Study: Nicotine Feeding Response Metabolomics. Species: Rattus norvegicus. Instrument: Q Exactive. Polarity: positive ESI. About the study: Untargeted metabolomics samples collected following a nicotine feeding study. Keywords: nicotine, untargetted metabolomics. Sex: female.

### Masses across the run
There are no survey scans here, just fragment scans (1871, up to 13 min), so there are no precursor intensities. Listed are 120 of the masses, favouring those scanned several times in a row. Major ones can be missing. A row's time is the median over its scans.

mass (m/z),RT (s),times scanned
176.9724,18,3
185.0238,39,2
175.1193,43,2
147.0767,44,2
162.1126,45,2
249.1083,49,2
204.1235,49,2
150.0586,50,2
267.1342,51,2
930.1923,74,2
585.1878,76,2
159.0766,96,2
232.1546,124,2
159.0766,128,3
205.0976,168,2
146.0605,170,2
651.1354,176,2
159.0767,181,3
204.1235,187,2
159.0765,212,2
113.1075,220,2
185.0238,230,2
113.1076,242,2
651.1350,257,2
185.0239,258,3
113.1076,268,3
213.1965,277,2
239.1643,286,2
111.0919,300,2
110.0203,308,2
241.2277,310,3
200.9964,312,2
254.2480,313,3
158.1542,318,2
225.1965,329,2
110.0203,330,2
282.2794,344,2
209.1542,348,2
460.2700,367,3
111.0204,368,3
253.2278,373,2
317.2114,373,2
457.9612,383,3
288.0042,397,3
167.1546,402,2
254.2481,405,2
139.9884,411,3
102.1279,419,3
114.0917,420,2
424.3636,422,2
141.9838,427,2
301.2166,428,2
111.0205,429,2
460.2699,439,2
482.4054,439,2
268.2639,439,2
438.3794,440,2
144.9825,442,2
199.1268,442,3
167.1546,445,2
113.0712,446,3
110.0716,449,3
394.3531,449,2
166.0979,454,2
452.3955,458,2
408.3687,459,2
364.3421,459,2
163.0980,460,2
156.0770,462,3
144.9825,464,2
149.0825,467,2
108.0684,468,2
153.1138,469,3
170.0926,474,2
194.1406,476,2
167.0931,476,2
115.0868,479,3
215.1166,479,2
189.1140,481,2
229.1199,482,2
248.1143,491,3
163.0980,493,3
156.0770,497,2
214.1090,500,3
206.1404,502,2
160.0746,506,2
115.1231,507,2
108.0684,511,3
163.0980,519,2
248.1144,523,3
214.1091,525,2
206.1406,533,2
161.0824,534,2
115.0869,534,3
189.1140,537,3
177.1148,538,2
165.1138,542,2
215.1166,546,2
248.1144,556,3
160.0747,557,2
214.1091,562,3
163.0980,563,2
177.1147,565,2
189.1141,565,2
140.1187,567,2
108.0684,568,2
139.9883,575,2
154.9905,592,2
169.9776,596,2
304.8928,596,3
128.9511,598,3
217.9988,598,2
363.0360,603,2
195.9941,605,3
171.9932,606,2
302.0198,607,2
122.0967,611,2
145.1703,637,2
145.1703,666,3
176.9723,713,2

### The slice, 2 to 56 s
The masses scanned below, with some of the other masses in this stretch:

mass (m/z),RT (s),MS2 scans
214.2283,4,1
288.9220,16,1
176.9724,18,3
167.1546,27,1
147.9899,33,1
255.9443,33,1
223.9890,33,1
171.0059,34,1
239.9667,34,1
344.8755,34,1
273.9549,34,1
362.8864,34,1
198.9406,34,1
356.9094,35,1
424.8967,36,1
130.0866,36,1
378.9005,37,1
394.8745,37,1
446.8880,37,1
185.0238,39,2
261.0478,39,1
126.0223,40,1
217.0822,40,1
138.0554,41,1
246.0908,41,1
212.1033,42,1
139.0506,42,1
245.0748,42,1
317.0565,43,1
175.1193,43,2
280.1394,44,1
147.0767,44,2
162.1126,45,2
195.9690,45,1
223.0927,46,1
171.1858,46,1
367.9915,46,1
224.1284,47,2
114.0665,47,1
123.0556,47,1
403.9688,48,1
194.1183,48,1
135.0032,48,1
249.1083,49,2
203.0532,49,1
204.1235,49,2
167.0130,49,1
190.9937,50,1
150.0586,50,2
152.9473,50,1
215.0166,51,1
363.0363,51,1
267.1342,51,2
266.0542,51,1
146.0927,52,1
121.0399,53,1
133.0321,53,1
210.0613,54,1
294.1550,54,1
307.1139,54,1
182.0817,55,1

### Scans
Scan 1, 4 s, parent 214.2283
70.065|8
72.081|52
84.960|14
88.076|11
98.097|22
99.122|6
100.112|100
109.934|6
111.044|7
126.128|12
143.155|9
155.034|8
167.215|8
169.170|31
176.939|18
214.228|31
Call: Ion C12H28N3+, likely [M+H]+ of C12H27N3; structure open. Confidence 0.90. Likely class: Organonitrogen compounds.
Peak formulas, by exact mass: 70.065 C4H8N+; 72.081 C4H10N+; 98.097 C6H12N+; 100.112 C6H14N+; 126.128 C8H16N+; 143.155 C8H19N2+; 169.170 C10H21N2+; 214.228 C12H28N3+ precursor

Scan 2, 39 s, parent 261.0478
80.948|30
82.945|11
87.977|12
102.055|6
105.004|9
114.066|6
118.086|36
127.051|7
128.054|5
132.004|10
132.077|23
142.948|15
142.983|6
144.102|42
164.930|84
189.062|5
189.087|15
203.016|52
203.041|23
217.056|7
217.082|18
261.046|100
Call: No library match. Formula: undetermined. Fragments with one fitting formula: 127.051 C5H7N2O2+, 102.055 C4H8NO2+.

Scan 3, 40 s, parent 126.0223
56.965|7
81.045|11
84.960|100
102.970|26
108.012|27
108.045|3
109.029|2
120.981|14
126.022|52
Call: Ion formula C2H8NO3S+; adduct and structure open. Much of the strong signal is not assigned to this ion.

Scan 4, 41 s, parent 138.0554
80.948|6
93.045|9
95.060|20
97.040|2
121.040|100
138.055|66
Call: Tentative composition C7H8NO2+. A better scan would help confirm this. Much of the strong signal is not assigned to this ion.

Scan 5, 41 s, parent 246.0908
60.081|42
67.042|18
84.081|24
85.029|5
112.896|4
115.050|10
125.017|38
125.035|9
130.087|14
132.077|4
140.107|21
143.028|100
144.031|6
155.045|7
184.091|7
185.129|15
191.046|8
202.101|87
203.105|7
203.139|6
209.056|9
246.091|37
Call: Ion C9H16N3O3S+, likely [M]+ of C9H16N3O3S; structure open. Confidence 0.71.
Peak formulas, by exact mass: 60.081 C3H10N+; 84.081 C5H10N+; 85.029 C4H5O2+; 115.050 C4H7N2O2+; 125.017 C5H5N2S+; 125.035 C5H5N2O2+; 130.087 C6H12NO2+; 140.107 C8H14NO+; 143.028 C5H7N2OS+; 155.045 C6H7N2O3+; 184.091 C8H14N3S+; 202.101 C8H16N3OS+; 246.091 C9H16N3O3S+ precursor

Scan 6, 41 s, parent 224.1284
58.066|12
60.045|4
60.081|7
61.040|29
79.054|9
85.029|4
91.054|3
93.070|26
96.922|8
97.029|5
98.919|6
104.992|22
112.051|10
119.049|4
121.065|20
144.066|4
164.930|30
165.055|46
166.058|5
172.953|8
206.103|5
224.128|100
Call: Ion formula C12H18NO3+; adduct and structure open. A better scan would help confirm this. Confidence 0.96.
Peak formulas, by exact mass: 58.066 C3H8N+; 60.045 C2H6NO+; 60.081 C3H10N+; 79.054 C6H7+; 85.029 C4H5O2+; 91.054 C7H7+; 93.070 C7H9+; 97.029 C5H5O2+; 119.049 C8H7O+; 121.065 C8H9O+; 144.066 C6H10NO3+; 165.055 C9H9O3+; 224.128 C12H18NO3+ precursor

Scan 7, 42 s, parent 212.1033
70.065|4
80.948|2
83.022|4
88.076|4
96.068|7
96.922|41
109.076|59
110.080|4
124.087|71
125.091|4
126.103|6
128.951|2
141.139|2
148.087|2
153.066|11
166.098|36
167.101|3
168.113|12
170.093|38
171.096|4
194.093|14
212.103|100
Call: Tentatively N-Acetyl-3-methylhistidine, CC(=O)NC(Cc1cncn1C)C(=O)O (C9H13N3O3, [M+H]+). Confidence 0.57.
Peak formulas, by exact mass: 70.065 C4H8N+; 88.076 C4H10NO+; 109.076 C6H9N2+; 124.087 C6H10N3+; 126.103 C6H12N3+; 153.066 C7H9N2O2+; 166.098 C8H12N3O+; 168.113 C8H14N3O+; 170.093 C7H12N3O2+; 194.093 C9H12N3O2+; 212.103 C9H14N3O3+ precursor
Ranked candidates for C9H13N3O3 [M+H]+: 0.57 N-Acetyl-3-methylhistidine, CC(=O)NC(Cc1cncn1C)C(=O)O; 0.13 N-Acetyl-1-methyl-histidine, CC(=O)NC(Cc1cn(C)cn1)C(=O)O; 0.30 none of these

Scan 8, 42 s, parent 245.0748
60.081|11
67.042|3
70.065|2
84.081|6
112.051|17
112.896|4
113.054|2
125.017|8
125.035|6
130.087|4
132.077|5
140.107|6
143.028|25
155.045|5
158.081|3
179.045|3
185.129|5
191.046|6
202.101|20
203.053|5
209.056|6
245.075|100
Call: Ion formula C7H14N2NaO6+; adduct and structure open. Another ion of the same compound would help confirm this.

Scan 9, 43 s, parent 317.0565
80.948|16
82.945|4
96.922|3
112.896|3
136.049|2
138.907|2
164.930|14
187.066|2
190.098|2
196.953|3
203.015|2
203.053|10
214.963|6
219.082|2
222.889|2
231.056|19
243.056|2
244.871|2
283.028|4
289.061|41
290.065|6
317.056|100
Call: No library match. Formula: undetermined. Mass differences fit CO to 289.061, C3H2O3 to 231.056.

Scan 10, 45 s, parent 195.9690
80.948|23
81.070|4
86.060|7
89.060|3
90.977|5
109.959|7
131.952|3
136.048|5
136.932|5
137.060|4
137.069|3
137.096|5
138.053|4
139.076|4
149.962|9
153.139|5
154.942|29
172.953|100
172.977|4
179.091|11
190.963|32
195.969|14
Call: Likely inorganic or metal-containing ion. Confidence 0.80.

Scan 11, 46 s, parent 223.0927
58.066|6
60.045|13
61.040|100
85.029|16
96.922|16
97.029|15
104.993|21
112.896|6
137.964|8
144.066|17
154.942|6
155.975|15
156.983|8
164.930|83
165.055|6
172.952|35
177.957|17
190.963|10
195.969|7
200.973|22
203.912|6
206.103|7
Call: Ion C7H15N2O6+, likely [M+H]+ of C7H14N2O6; structure open.

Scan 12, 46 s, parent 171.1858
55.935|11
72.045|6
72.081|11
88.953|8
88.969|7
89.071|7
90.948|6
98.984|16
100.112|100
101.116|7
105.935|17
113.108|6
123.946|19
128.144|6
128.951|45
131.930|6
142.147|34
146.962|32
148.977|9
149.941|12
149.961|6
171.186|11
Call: Ion C10H23N2+, likely [M+H]+ of C10H22N2; structure open.

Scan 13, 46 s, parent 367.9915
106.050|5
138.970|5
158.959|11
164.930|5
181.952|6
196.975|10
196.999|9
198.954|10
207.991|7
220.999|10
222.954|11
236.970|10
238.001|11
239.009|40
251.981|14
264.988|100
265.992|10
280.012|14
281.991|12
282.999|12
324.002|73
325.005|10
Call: Likely metal adduct ion. Confidence 0.78.

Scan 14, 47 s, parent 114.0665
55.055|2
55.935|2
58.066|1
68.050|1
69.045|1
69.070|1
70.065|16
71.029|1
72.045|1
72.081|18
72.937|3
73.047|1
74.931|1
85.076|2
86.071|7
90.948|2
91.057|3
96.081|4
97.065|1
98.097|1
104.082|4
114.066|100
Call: Tentative composition C4H8N3O+.

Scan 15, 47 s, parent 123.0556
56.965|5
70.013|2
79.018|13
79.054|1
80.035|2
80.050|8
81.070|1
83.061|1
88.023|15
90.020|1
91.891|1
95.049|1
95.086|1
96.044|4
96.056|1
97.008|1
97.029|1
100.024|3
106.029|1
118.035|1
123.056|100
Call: Ion formula C6H7N2O+; adduct and structure open. A better scan would help confirm this.

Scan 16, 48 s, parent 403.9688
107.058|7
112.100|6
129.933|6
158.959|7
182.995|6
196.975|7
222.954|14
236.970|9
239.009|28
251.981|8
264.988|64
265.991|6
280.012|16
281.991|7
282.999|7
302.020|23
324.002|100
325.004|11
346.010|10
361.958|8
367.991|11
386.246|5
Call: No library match. Formula: undetermined. Mass differences fit HCl to 367.991, HPO3 to 324.002.

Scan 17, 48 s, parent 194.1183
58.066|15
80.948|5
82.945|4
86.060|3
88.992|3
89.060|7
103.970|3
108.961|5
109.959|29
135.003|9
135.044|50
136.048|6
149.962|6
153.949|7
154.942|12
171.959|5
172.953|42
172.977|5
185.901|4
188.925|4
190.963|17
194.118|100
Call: Tentative composition C11H16NO2+.

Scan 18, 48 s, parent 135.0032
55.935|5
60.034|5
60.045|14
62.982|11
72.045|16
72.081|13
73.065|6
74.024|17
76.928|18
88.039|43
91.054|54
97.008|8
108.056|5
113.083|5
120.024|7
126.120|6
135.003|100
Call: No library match. Formula: undetermined.

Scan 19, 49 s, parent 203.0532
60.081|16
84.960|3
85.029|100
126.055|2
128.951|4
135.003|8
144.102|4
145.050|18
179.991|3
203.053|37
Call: Tentative composition C6H12NaO6+. Confidence 0.52.
Peak formulas, by exact mass: 85.029 C4H5O2+; 145.050 C6H9O4+; 203.053 C6H12NaO6+ precursor

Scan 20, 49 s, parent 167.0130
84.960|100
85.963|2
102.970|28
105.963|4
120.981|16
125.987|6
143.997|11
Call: Likely inorganic or metal-containing ion. Confidence 0.80.

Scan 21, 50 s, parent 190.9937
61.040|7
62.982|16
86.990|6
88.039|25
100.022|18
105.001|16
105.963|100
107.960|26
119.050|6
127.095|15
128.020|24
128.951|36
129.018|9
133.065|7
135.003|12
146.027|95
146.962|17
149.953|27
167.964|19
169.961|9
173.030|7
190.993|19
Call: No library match. Formula: undetermined.

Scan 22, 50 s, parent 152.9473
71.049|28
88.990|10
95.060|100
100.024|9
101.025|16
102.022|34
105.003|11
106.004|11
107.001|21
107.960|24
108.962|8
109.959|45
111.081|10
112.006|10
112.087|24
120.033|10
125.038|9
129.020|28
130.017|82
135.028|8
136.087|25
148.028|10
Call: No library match. Formula: undetermined.

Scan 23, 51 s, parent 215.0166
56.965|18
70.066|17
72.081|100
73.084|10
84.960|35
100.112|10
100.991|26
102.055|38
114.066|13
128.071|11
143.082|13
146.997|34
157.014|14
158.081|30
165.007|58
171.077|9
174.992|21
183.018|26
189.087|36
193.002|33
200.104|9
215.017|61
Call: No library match. Formula: undetermined.

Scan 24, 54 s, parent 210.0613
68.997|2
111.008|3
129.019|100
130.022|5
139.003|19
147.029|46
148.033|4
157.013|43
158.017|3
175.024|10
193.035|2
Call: Level 2: Citric acid | C6H8O7 | [M+NH4]+ | O=C(O)CC(O)(CC(=O)O)C(=O)O.
Peak formulas, by exact mass: 68.997 C3HO2+; 111.008 C5H3O3+; 129.019 C5H5O4+; 147.029 C5H7O5+; 157.013 C6H5O5+; 175.024 C6H7O6+; 193.035 C6H9O7+

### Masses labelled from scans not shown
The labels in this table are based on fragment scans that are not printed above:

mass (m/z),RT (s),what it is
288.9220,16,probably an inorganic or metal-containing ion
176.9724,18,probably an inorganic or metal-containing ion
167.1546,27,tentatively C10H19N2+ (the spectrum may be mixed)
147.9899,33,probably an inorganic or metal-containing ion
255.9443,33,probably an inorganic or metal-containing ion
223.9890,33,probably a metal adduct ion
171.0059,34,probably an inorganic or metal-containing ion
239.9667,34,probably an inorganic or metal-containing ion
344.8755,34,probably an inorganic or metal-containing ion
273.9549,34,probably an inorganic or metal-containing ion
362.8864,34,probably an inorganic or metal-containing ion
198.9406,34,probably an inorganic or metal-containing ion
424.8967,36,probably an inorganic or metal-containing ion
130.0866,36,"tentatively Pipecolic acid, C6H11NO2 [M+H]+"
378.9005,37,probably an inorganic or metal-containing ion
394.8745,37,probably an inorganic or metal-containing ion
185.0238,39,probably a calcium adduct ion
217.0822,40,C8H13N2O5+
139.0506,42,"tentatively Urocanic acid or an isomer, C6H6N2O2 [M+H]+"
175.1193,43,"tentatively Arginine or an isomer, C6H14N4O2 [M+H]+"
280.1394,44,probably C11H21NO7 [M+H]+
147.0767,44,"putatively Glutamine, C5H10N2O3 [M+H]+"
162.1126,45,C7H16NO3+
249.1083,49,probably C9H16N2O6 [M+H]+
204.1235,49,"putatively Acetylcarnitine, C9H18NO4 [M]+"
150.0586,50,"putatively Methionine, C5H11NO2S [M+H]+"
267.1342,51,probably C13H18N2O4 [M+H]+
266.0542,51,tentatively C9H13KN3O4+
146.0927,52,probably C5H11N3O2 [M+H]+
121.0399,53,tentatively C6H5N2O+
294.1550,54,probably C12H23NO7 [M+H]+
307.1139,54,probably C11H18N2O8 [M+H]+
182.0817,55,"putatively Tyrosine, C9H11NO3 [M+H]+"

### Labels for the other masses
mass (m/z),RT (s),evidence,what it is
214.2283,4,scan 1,probably C12H27N3 [M+H]+
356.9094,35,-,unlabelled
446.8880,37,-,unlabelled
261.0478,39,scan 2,unlabelled
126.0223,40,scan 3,probably C2H8NO3S+ (the spectrum may be mixed)
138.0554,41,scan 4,tentatively C7H8NO2+ (the spectrum may be mixed)
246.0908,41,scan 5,probably C9H16N3O3S [M]+
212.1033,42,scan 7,"tentatively N-Acetyl-3-methylhistidine, C9H13N3O3 [M+H]+"
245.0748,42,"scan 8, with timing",probably [M+Na]+ of the molecule that gives 223.0927 (C7H14N2O6)
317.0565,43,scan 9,unlabelled
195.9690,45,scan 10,probably an inorganic or metal-containing ion
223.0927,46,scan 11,probably C7H14N2O6 [M+H]+
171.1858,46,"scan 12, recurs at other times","probably C10H22N2 [M+H]+ (perhaps background, or a peak's tail)"
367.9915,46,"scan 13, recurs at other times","probably a metal adduct ion (perhaps background, or a peak's tail)"
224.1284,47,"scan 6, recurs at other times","probably C12H18NO3+ (perhaps background, or a peak's tail)"
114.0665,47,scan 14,tentatively C4H8N3O+
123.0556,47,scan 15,probably C6H7N2O+
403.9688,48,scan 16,unlabelled
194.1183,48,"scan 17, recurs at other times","tentatively C11H16NO2+ (perhaps background, or a peak's tail)"
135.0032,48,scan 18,unlabelled
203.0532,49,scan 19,tentatively C6H12NaO6+
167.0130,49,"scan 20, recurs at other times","probably an inorganic or metal-containing ion (perhaps background, or a peak's tail)"
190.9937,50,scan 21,unlabelled
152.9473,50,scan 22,unlabelled
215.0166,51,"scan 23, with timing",probably [M+Na]+ of the molecule that gives 210.0613 (putatively Citric acid)
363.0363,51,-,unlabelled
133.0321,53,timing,probably [M+H-NH3]+ of the molecule that gives 150.0586 (putatively Methionine)
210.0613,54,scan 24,"putatively Citric acid, C6H8O7 [M+NH4]+"

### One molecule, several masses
- At 46 s, 2 masses probably come from one molecule, C7H14N2O6: 223.0927 [M+H]+ and 245.0748 [M+Na]+.
- At 50 s, 2 masses probably come from one molecule, putatively Methionine (C5H11NO2S): 150.0586 [M+H]+ and 133.0321 [M+H-NH3]+.
- At 54 s, 2 masses probably come from one molecule, putatively Citric acid (C6H8O7): 210.0613 [M+NH4]+ and 215.0166 [M+Na]+.